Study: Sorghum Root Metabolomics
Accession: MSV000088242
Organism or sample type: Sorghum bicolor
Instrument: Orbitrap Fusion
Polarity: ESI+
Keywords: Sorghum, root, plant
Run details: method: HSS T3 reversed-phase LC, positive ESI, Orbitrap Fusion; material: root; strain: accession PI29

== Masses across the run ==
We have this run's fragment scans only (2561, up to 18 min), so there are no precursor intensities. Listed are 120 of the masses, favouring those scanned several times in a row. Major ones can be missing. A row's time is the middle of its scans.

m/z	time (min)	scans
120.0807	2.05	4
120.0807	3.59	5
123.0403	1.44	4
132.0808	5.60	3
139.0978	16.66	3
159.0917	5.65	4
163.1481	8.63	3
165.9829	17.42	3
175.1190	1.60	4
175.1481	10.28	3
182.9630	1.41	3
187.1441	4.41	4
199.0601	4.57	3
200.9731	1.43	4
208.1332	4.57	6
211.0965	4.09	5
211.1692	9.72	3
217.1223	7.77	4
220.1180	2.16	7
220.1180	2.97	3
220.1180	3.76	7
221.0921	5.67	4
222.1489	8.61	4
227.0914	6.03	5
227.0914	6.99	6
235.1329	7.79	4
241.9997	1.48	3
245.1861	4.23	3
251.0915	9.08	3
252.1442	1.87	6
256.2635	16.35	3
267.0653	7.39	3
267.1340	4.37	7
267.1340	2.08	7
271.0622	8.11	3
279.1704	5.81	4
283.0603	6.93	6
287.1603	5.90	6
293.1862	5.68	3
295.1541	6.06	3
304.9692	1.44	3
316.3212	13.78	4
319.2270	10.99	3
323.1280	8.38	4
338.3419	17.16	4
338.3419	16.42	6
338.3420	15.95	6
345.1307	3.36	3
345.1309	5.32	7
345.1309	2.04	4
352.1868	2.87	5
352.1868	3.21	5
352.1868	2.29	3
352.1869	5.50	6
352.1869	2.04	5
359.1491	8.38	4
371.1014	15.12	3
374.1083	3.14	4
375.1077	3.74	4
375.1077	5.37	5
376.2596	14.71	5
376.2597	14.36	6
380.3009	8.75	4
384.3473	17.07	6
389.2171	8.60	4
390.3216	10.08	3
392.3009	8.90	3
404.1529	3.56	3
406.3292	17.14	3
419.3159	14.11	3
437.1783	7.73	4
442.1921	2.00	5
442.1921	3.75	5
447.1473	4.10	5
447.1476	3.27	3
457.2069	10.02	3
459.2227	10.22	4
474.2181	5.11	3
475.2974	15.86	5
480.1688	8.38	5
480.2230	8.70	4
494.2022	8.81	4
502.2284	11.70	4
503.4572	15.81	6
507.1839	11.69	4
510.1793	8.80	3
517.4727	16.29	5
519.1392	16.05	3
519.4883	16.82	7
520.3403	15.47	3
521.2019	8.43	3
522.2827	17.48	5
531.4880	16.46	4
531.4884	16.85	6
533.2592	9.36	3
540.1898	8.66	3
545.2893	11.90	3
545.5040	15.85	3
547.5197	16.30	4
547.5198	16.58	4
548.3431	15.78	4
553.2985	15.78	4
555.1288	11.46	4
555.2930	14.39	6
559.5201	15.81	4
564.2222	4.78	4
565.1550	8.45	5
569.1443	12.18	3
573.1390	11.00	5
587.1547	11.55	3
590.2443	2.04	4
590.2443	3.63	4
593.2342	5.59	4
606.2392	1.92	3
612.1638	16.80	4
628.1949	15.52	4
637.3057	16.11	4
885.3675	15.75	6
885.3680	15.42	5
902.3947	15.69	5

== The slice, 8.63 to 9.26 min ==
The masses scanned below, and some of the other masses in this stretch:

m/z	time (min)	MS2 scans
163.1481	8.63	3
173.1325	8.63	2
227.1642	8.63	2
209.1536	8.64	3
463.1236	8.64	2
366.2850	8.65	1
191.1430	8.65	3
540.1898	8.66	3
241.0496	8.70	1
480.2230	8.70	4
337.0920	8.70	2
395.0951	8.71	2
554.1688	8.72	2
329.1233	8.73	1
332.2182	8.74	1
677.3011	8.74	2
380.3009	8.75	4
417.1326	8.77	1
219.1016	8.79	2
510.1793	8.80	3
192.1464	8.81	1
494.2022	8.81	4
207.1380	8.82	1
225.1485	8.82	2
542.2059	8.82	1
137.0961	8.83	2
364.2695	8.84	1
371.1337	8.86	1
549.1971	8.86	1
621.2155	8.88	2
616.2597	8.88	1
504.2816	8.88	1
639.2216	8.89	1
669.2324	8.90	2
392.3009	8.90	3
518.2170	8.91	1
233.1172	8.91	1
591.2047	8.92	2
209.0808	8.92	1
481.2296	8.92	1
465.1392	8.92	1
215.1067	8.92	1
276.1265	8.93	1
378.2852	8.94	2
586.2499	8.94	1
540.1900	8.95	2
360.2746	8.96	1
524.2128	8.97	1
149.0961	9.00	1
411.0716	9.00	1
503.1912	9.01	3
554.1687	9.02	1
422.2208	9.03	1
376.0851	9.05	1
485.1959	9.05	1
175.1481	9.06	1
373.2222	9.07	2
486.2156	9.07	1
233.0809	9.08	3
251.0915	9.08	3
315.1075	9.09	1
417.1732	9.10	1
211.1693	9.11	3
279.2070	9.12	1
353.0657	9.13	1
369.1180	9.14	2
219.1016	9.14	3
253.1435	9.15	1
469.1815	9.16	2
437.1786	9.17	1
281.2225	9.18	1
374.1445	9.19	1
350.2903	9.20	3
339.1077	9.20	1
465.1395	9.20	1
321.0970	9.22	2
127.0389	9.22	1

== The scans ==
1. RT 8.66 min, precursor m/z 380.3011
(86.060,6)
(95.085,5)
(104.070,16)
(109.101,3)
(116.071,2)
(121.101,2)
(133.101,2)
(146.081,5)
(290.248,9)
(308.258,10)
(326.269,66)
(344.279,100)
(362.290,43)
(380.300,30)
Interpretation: Ion C19H42NO6+, likely [M+H]+ of C19H41NO6; structure open.

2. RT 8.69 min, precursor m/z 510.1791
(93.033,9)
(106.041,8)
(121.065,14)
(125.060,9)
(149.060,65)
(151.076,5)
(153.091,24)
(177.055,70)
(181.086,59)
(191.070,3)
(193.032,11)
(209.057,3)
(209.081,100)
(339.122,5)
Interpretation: Low-mass fragments fit 125.060 C7H9O2+, 121.065 C8H9O+, 93.033 C6H5O+.

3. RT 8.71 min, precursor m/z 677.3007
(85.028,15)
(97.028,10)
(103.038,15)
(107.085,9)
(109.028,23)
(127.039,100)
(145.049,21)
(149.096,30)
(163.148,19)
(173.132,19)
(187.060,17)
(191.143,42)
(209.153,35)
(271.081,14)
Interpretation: Ion C31H49O16+, likely [M+H]+ of C31H48O16; structure open. Estimated probability 0.80.
Peak assignments: 85.028 = C4H5O2+; 97.028 = C5H5O2+; 103.038 = C4H7O3+; 107.085 = C8H11+; 109.028 = C6H5O2+; 127.039 = C6H7O3+; 145.049 = C6H9O4+; 149.096 = C10H13O+; 163.148 = C12H19+; 173.132 = C13H17+; 187.060 = C8H11O5+; 191.143 = C13H19O+; 209.153 = C13H21O2+

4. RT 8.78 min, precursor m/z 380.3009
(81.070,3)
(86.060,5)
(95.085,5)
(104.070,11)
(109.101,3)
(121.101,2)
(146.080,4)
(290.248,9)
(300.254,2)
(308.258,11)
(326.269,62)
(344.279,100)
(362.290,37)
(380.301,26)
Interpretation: Ion C19H42NO6+, likely [M+H]+ of C19H41NO6; structure open. Estimated probability 0.86.
Peak assignments: 86.060 = C4H8NO+; 95.085 = C7H11+; 104.070 = C4H10NO2+; 290.248 = C19H32NO+; 308.258 = C19H34NO2+; 326.269 = C19H36NO3+ (loss of 3 H2O); 344.279 = C19H38NO4+ (loss of 2 H2O); 380.301 = C19H42NO6+ (precursor)

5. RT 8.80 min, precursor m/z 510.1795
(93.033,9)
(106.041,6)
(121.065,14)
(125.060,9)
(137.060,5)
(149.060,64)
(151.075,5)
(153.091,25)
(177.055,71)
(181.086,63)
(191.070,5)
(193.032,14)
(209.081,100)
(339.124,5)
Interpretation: Low-mass fragments fit 151.075 C9H11O2+, 125.060 C7H9O2+, 121.065 C8H9O+, 93.033 C6H5O+.

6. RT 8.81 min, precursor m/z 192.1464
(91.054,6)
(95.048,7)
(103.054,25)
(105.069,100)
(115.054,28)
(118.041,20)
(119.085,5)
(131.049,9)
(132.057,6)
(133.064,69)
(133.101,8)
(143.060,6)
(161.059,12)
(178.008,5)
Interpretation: Ion formula probably C13H19O+. The selected precursor is its M+1 isotope peak. Estimated probability 0.71.

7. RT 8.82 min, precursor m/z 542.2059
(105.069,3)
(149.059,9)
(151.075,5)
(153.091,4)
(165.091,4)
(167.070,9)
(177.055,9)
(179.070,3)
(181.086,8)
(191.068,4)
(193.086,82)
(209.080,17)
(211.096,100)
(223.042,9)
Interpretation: Ion formula probably C25H36NO10S+. Estimated probability 0.81.
Peak assignments: 149.059 = C9H9O2+; 151.075 = C9H11O2+; 165.091 = C10H13O2+; 167.070 = C9H11O3+; 177.055 = C10H9O3+; 181.086 = C10H13O3+; 193.086 = C11H13O3+; 209.080 = C11H13O4+; 211.096 = C11H15O4+; 223.042 = C11H11O3S+

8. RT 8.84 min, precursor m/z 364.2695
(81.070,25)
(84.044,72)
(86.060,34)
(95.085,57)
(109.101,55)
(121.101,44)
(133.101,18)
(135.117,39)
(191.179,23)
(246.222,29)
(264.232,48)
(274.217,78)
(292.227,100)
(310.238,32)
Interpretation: Ion C18H38NO6+, likely [M+H]+ of C18H37NO6; structure open. Estimated probability 0.98.
Ranked candidates for C18H37NO6 [M+H]+: OCCCC(O)CCCCCCCCC(O)C1NC(CO)C(O)C1O 0.23; OCCCCC(O)CCCCCCCC(O)C1NC(CO)C(O)C1O (in silico) 0.06; OCCCC(O)C(O)CCCCCCCCC1NC(CO)C(O)C1O 0.04; none of these 0.67
Peak assignments: 81.070 = C6H9+; 84.044 = C4H6NO+; 86.060 = C4H8NO+; 95.085 = C7H11+; 109.101 = C8H13+; 121.101 = C9H13+; 133.101 = C10H13+; 135.117 = C10H15+; 191.179 = C14H23+; 246.222 = C17H28N+

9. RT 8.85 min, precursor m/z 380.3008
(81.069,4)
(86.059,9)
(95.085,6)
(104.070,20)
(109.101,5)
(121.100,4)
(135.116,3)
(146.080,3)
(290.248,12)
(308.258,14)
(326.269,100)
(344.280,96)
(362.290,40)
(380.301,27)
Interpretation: Ion C19H42NO6+, likely [M+H]+ of C19H41NO6; structure open.

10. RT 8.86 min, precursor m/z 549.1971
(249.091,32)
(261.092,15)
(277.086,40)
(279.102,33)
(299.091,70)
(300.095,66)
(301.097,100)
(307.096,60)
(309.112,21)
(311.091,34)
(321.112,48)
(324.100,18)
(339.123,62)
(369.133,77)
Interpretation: Ion formula probably C27H33O12+.

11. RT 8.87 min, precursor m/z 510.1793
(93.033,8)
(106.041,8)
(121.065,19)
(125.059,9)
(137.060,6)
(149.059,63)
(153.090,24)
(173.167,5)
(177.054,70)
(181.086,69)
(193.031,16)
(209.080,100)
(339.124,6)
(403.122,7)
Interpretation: Ranked ion formulas (unconfirmed): C18H33NNaO14+, score 0.80; C24H32NO9S+, score 0.19. Top candidate: [M+Na]+ of C18H33NO14. Under C18H33NNaO14+: assigned ions: 403.122 C17H23O11+, 339.124 C11H24NaO10+, 209.080 C11H13O4+, 193.031 C4H10NaO7+, 181.086 C10H13O3+, 177.054 C10H9O3+, 153.090 C9H13O2+, 149.059 C9H9O2+, 137.060 C8H9O2+, 125.059 C7H9O2+, 121.065 C8H9O+, 93.033 C6H5O+.

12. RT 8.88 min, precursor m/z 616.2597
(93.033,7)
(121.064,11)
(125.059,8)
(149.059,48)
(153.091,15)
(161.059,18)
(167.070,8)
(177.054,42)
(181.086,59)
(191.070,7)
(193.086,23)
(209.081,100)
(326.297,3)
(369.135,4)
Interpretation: Tentatively COc1cc(C=CCO)cc(OC)c1OC(CO)C(O)c1cc(OC)c(OC2OC(CO)C(O)C(O)C2O)c(OC)c1 or a related isomer (C28H38O14, [M+NH4]+). Estimated probability 0.52. Likely class: Lignan glycosides.
Ranked candidates for C28H38O14 [M+NH4]+: COc1cc(C=CCO)cc(OC)c1OC(CO)C(O)c1cc(OC)c(OC2OC(CO)C(O)C(O)C2O)c(OC)c1 0.11; COc1cc(C(O)C(COC2OC(CO)C(O)C(O)C2O)Oc2c(OC)cc(C=CCO)cc2OC)cc(OC)c1O 0.09; COc1cc(C(O)C(CO)Oc2c(OC)cc(C=CCOC3OC(CO)C(O)C(O)C3O)cc2OC)cc(OC)c1O 0.04; COc1cc(C(O)C(COC2C(O)OC(CO)C(O)C2O)Oc2c(OC)cc(C=CCO)cc2OC)cc(OC)c1O 0.03; none of these 0.73
Peak assignments: 93.033 = C6H5O+; 121.064 = C8H9O+; 125.059 = C7H9O2+; 149.059 = C9H9O2+; 153.091 = C9H13O2+; 161.059 = C10H9O2+; 167.070 = C9H11O3+; 177.054 = C10H9O3+; 181.086 = C10H13O3+; 191.070 = C11H11O3+; 193.086 = C11H13O3+; 209.081 = C11H13O4+

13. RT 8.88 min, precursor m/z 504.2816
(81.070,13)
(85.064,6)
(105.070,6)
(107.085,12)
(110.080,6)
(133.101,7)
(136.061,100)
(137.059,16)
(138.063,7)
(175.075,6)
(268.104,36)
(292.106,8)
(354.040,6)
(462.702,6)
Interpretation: Ion C25H38N5O6+, likely [M+H]+ of C25H37N5O6; structure open. Estimated probability 0.84. Likely class: Purine nucleosides.
Peak assignments: 81.070 = C6H9+; 85.064 = C5H9O+; 105.070 = C8H9+; 107.085 = C8H11+; 133.101 = C10H13+; 136.061 = C5H6N5+; 137.059 = C8H9O2+; 175.075 = C11H11O2+; 268.104 = C10H14N5O4+

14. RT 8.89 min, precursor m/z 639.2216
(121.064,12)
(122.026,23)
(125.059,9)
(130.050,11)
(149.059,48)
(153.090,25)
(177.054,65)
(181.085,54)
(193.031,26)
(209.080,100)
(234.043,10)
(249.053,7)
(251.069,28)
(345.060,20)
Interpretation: Ion formula probably C29H39N2O12S+. Estimated probability 0.51.
Peak assignments: 121.064 = C8H9O+; 122.026 = C3H8NO2S+; 125.059 = C7H9O2+; 130.050 = C5H8NO3+; 149.059 = C9H9O2+; 153.090 = C9H13O2+; 177.054 = C10H9O3+; 181.085 = C10H13O3+; 193.031 = C10H9O2S+; 209.080 = C11H13O4+; 234.043 = C8H12NO5S+; 345.060 = C17H13O8+

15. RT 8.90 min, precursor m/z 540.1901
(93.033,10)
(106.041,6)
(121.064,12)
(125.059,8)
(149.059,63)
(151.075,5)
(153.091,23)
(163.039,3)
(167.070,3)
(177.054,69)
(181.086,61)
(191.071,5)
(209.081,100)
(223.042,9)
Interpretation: Ranked ion formulas (unconfirmed): C19H35NNaO15+, score 0.12. Low-mass fragments fit 153.091 C9H13O2+, 151.075 C9H11O2+, 125.059 C7H9O2+, 121.064 C8H9O+, 93.033 C6H5O+.

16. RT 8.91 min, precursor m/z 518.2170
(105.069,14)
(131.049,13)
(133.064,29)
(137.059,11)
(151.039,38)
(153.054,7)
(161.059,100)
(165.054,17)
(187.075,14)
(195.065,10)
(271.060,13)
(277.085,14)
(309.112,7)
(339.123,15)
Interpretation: Ranked ion formulas (unconfirmed): C25H37NNaO7S+, score 0.12. Low-mass fragments fit 153.054 C8H9O3+, 137.059 C8H9O2+, 105.069 C8H9+.

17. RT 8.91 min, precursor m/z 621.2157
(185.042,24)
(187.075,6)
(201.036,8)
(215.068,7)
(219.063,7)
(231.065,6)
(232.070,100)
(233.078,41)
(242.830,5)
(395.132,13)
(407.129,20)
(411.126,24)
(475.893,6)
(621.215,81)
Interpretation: Appears at about the same time as scan 12, and the two masses fit one molecule, C28H38O14, as [M+NH4]+ there and [M+Na]+ here. Going by this scan only: Tentatively COc1cc(C(O)C(COC2OC(CO)C(O)C(O)C2O)Oc2c(OC)cc(C=CCO)cc2OC)cc(OC)c1O or a related isomer (C28H38O14, [M+Na]+). Estimated probability 0.53.
Ranked candidates for C28H38O14 [M+Na]+: COc1cc(C(O)C(COC2OC(CO)C(O)C(O)C2O)Oc2c(OC)cc(C=CCO)cc2OC)cc(OC)c1O 0.14; none of these 0.86
Peak assignments: 185.042 = C6H10NaO5+; 187.075 = C12H11O2+; 201.036 = C6H10NaO6+; 215.068 = C11H12NaO3+; 231.065 = C13H11O4+; 232.070 = C11H13NaO4+•; 233.078 = C11H14NaO4+; 395.132 = C19H23O9+; 407.129 = C18H24NaO9+; 411.126 = C19H23O10+; 621.215 = C28H38NaO14+ (precursor)

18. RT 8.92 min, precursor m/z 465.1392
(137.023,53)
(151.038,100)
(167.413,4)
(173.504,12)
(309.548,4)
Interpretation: Ion formula probably C22H25O11+. Estimated probability 0.66.
Peak assignments: 137.023 = C7H5O3+; 151.038 = C8H7O3+

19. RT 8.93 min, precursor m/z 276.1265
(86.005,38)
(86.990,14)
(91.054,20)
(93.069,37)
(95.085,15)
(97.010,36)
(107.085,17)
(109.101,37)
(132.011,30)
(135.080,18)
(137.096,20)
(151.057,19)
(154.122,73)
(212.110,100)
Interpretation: Tentatively 2-(7-carboxyheptyl)-1,3-thiazolidine-4-carboxylic acid, O=C(O)CCCCCCCC1NC(C(=O)O)CS1 (C12H21NO4S, [M+H]+). Estimated probability 0.64. Likely class: Carboxylic acids and derivatives.
Ranked candidates for C12H21NO4S [M+H]+: 2-(7-carboxyheptyl)-1,3-thiazolidine-4-carboxylic acid, O=C(O)CCCCCCCC1NC(C(=O)O)CS1 0.64; none of these 0.36
Peak assignments: 86.005 = C3H4NS+; 86.990 = C3H3OS+; 91.054 = C7H7+; 93.069 = C7H9+; 95.085 = C7H11+; 97.010 = C5H5S+; 107.085 = C8H11+; 109.101 = C8H13+; 132.011 = C4H6NO2S+; 135.080 = C9H11O+; 137.096 = C9H13O+; 151.057 = C9H11S+; 154.122 = C9H16NO+; 212.110 = C11H18NOS+ (loss of CH2O2 + H2O)

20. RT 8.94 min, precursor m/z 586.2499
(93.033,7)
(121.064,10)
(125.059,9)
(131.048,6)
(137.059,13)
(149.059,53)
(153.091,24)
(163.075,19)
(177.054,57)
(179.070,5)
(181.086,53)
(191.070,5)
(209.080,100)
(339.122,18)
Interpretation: Tentatively Citrusin B, COc1cc(C(O)C(CO)Oc2c(OC)cc(C=CCO)cc2OC)ccc1OC1OC(CO)C(O)C(O)C1O or a related isomer (C27H36O13, [M+NH4]+). Estimated probability 0.52.
Ranked candidates for C27H36O13 [M+NH4]+: Citrusin B, COc1cc(C(O)C(CO)Oc2c(OC)cc(C=CCO)cc2OC)ccc1OC1OC(CO)C(O)C(O)C1O 0.30; Guaiacylglycerol beta-sinapyl ether 7-O-glucoside, COc1cc(C(OC2OC(CO)C(O)C(O)C2O)C(CO)Oc2c(OC)cc(C=CCO)cc2OC)ccc1O 0.11; COc1cc(C(O)C(CO)Oc2c(OC)cc(C=CCOC3OC(CO)C(O)C(O)C3O)cc2OC)ccc1O 0.03; none of these 0.56
Peak assignments: 93.033 = C6H5O+; 121.064 = C8H9O+; 125.059 = C7H9O2+; 131.048 = C9H7O+; 137.059 = C8H9O2+; 149.059 = C9H9O2+; 153.091 = C9H13O2+; 163.075 = C10H11O2+; 177.054 = C10H9O3+; 179.070 = C10H11O3+; 181.086 = C10H13O3+; 191.070 = C11H11O3+; 209.080 = C11H13O4+

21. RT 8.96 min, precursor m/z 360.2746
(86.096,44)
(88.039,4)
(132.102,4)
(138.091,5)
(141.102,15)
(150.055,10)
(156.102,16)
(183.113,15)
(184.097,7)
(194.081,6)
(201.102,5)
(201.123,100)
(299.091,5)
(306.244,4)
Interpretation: Ion formula C19H38NO5+; adduct and structure open. This scan alone may not settle the call. Much of the strong signal is not assigned to this ion.

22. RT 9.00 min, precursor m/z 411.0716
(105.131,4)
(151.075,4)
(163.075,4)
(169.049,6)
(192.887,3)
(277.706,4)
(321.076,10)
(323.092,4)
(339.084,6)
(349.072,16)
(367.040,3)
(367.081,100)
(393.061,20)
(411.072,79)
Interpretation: Losses from the precursor: CO2 to 367.081. Low-mass fragments fit 169.049 C8H9O4+.

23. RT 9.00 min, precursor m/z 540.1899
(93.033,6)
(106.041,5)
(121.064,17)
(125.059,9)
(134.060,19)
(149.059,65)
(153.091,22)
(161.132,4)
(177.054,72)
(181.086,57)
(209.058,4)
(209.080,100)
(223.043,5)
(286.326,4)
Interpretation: Low-mass fragments fit 153.091 C9H13O2+, 125.059 C7H9O2+, 121.064 C8H9O+, 93.033 C6H5O+.

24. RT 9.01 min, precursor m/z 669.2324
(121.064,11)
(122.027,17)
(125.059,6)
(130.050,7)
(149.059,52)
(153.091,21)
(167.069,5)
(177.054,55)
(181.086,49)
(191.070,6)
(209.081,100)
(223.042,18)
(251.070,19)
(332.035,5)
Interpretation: Low-mass fragments fit 153.091 C9H13O2+, 130.050 C5H8NO3+, 121.064 C8H9O+.

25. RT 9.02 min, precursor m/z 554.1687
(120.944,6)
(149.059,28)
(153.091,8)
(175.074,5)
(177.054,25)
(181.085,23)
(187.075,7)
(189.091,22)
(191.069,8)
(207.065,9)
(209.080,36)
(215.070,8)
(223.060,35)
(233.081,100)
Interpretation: Low-mass fragments fit 153.091 C9H13O2+.

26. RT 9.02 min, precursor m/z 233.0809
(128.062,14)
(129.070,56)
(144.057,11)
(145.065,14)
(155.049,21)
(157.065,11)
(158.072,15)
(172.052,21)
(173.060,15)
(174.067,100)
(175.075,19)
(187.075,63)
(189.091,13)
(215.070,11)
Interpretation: Ion C13H13O4+, likely [M+H]+ of C13H12O4; structure open. Estimated probability 0.75.
Peak assignments: 128.062 = C10H8+•; 129.070 = C10H9+; 144.057 = C10H8O+•; 145.065 = C10H9O+ (loss of C3H4O3); 155.049 = C11H7O+ (loss of C2H6O3); 157.065 = C11H9O+ (loss of C2H4O3); 158.072 = C11H10O+•; 172.052 = C11H8O2+•; 173.060 = C11H9O2+ (loss of C2H4O2); 174.067 = C11H10O2+•; 175.075 = C11H11O2+ (loss of C2H2O2); 187.075 = C12H11O2+ (loss of CH2O2); 189.091 = C12H13O2+ (loss of CO2); 215.070 = C13H11O3+ (loss of H2O)

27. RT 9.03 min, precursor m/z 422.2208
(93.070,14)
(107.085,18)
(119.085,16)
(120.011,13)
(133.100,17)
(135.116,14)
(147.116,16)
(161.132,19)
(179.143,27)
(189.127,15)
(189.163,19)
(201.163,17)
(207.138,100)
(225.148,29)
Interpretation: Ranked ion formulas (unconfirmed): C19H36NO7S+, score 0.82. Under C19H36NO7S+: fragment formulas: 225.148 C13H21O3+, 207.138 C13H19O2+, 201.163 C15H21+, 189.163 C14H21+, 189.127 C13H17O+, 179.143 C12H19O+, 161.132 C12H17+, 147.116 C11H15+, 135.116 C10H15+, 133.100 C10H13+, 120.011 C3H6NO2S+, 119.085 C9H11+, 107.085 C8H11+, 93.070 C7H9+.

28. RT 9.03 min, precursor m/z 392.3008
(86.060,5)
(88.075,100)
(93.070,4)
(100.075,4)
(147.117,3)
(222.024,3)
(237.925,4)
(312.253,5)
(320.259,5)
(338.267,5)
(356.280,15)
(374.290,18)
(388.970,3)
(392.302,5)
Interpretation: Ion C20H42NO6+, likely [M+H]+ of C20H41NO6; structure open. Estimated probability 0.89.
Peak assignments: 86.060 = C4H8NO+; 88.075 = C4H10NO+; 312.253 = C18H34NO3+; 338.267 = C20H36NO3+ (loss of 3 H2O); 392.302 = C20H42NO6+ (precursor)

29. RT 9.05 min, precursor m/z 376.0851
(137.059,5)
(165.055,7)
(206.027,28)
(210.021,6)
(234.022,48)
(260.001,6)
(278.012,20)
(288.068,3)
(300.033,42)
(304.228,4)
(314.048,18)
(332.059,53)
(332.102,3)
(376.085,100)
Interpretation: Ion formula probably C18H18NO6S+. Estimated probability 0.51.
Peak assignments: 137.059 = C8H9O2+; 165.055 = C9H9O3+; 206.027 = C10H8NO2S+; 210.021 = C9H8NO3S+; 234.022 = C11H8NO3S+; 278.012 = C12H8NO5S+ (loss of C6H10O); 288.068 = C15H14NO3S+ (loss of C3H4O3); 300.033 = C15H10NO4S+ (loss of C3H8O2); 314.048 = C16H12NO4S+ (loss of C2H6O2); 376.085 = C18H18NO6S+ (precursor)

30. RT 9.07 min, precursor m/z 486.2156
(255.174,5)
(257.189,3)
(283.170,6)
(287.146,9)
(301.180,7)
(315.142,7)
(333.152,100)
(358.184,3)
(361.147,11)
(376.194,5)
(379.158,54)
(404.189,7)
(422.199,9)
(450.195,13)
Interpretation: Ion formula probably C23H36NO8S+.

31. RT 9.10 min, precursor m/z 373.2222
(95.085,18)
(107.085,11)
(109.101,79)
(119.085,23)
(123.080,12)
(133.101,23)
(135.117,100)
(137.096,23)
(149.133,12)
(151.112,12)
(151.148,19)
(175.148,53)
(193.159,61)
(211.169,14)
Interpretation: Ion C19H33O7+, likely [M+H]+ of C19H32O7; structure open. Estimated probability 0.97.
Ranked candidates for C19H32O7 [M+H]+: CC1=CC(=O)CC(C)(C)C1CCC(C)OC1OC(CO)C(O)C(O)C1O 0.12; none of these 0.88
Peak assignments: 95.085 = C7H11+; 107.085 = C8H11+; 109.101 = C8H13+; 119.085 = C9H11+; 123.080 = C8H11O+; 133.101 = C10H13+; 135.117 = C10H15+; 137.096 = C9H13O+; 149.133 = C11H17+; 151.112 = C10H15O+; 151.148 = C11H19+; 175.148 = C13H19+; 193.159 = C13H21O+; 211.169 = C13H23O2+

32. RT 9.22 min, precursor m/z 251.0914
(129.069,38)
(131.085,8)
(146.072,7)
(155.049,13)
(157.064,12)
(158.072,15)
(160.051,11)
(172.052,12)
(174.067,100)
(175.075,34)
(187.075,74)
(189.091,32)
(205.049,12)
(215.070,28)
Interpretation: Ion C13H15O5+, likely [M+H]+ of C13H14O5; structure open. Estimated probability 0.98.
Peak assignments: 129.069 = C10H9+; 131.085 = C10H11+; 155.049 = C11H7O+; 157.064 = C11H9O+ (loss of C2H6O4); 158.072 = C11H10O+•; 160.051 = C10H8O2+•; 172.052 = C11H8O2+•; 174.067 = C11H10O2+•; 175.075 = C11H11O2+ (loss of C2H4O3); 187.075 = C12H11O2+ (loss of CH2O2 + H2O); 189.091 = C12H13O2+ (loss of CH2O3); 205.049 = C11H9O4+ (loss of C2H6O); 215.070 = C13H11O3+ (loss of 2 H2O)

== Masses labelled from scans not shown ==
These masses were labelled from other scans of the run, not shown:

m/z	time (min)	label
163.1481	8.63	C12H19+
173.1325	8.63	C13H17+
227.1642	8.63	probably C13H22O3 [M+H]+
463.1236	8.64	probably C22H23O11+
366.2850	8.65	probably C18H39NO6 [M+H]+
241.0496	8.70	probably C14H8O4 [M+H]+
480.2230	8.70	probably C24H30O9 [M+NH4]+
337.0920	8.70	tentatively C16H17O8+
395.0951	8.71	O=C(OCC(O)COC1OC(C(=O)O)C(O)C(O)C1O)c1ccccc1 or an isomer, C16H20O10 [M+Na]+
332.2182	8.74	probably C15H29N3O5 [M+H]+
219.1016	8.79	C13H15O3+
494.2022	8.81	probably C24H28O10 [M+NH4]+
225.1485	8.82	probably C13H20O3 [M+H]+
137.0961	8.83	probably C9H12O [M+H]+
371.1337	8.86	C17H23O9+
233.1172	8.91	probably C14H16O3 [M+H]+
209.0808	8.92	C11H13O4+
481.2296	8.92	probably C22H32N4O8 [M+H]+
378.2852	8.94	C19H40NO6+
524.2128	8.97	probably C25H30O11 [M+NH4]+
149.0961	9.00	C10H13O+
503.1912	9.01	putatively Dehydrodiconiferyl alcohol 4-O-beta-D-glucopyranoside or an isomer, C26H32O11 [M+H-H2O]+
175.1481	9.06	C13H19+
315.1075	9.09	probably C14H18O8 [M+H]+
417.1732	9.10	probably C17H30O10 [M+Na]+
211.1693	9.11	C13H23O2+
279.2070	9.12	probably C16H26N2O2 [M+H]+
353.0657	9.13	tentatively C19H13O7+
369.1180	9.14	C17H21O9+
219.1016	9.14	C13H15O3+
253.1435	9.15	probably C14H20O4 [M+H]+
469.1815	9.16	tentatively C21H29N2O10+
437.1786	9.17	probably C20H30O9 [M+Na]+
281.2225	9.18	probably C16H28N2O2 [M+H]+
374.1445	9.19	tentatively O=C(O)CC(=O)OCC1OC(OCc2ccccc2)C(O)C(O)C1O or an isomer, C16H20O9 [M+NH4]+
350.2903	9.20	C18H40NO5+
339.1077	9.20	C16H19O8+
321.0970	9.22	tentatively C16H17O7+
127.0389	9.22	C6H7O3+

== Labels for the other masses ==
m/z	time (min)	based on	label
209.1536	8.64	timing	probably [M+H-H2O]+ of the molecule that gives 227.1642 (C13H22O3)
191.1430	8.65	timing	probably [M+H-2H2O]+ of the molecule that gives 227.1642 (C13H22O3)
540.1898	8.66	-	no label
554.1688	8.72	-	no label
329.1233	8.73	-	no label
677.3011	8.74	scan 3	probably C31H48O16 [M+H]+
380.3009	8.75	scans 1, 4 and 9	probably C19H41NO6 [M+H]+
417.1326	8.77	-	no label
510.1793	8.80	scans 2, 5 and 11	no label
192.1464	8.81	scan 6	perhaps an isotope peak of C13H19O+
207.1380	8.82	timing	probably [M+H-H2O]+ of the molecule that gives 225.1485 (C13H20O3)
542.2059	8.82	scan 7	tentatively C25H36NO10S+
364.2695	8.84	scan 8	probably C18H37NO6 [M+H]+
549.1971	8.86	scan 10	tentatively C27H33O12+
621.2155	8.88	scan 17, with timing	tentatively COc1cc(C(O)C(COC2OC(CO)C(O)C(O)C2O)Oc2c(OC)cc(C=CCO)cc2OC)cc(OC)c1O or an isomer, C28H38O14 [M+Na]+, though it may just be [M+Na]+ of the molecule that gives 616.2597 (C28H38O14)
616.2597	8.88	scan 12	tentatively COc1cc(C=CCO)cc(OC)c1OC(CO)C(O)c1cc(OC)c(OC2OC(CO)C(O)C(O)C2O)c(OC)c1 or an isomer, C28H38O14 [M+NH4]+
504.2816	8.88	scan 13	probably C25H37N5O6 [M+H]+
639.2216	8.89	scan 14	tentatively C29H39N2O12S+
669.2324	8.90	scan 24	no label
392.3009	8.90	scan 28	probably C20H41NO6 [M+H]+
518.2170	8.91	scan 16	no label
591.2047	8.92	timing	probably [M+Na]+ of the molecule that gives 586.2499 (tentatively Citrusin B or an isomer)
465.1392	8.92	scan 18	tentatively C22H25O11+
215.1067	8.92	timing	probably [M+H-H2O]+ of the molecule that gives 233.1172 (C14H16O3)
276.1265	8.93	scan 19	tentatively 2-(7-carboxyheptyl)-1,3-thiazolidine-4-carboxylic acid, C12H21NO4S [M+H]+
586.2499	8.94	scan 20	tentatively Citrusin B or an isomer, C27H36O13 [M+NH4]+
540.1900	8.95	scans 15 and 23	no label
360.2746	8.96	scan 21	probably C19H38NO5+ (the spectrum may be mixed)
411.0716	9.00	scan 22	no label
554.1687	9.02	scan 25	no label
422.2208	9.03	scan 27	no label
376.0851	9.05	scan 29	tentatively C18H18NO6S+
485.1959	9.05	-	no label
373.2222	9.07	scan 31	probably C19H32O7 [M+H]+
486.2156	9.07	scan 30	tentatively C23H36NO8S+
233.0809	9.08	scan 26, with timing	probably [M+H-H2O]+ of the molecule that gives 251.0915 (C13H14O5)
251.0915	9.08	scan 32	probably C13H14O5 [M+H]+
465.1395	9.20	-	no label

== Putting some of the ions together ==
- At 8.63 min, 3 masses probably come from one molecule, C13H22O3: 227.1642 [M+H]+, 209.1536 [M+H-H2O]+ and 191.1430 [M+H-2H2O]+.
- At 8.82 min, 2 masses probably come from one molecule, C13H20O3: 225.1485 [M+H]+ and 207.1380 [M+H-H2O]+.
- At 8.91 min, 2 masses probably come from one molecule, C14H16O3: 233.1172 [M+H]+ and 215.1067 [M+H-H2O]+.
- At 8.94 min, 2 masses probably come from one molecule, tentatively Citrusin B or an isomer (C27H36O13): 586.2499 [M+NH4]+ and 591.2047 [M+Na]+.
- At 9.08 min, 2 masses probably come from one molecule, C13H14O5: 251.0915 [M+H]+ and 233.0809 [M+H-H2O]+.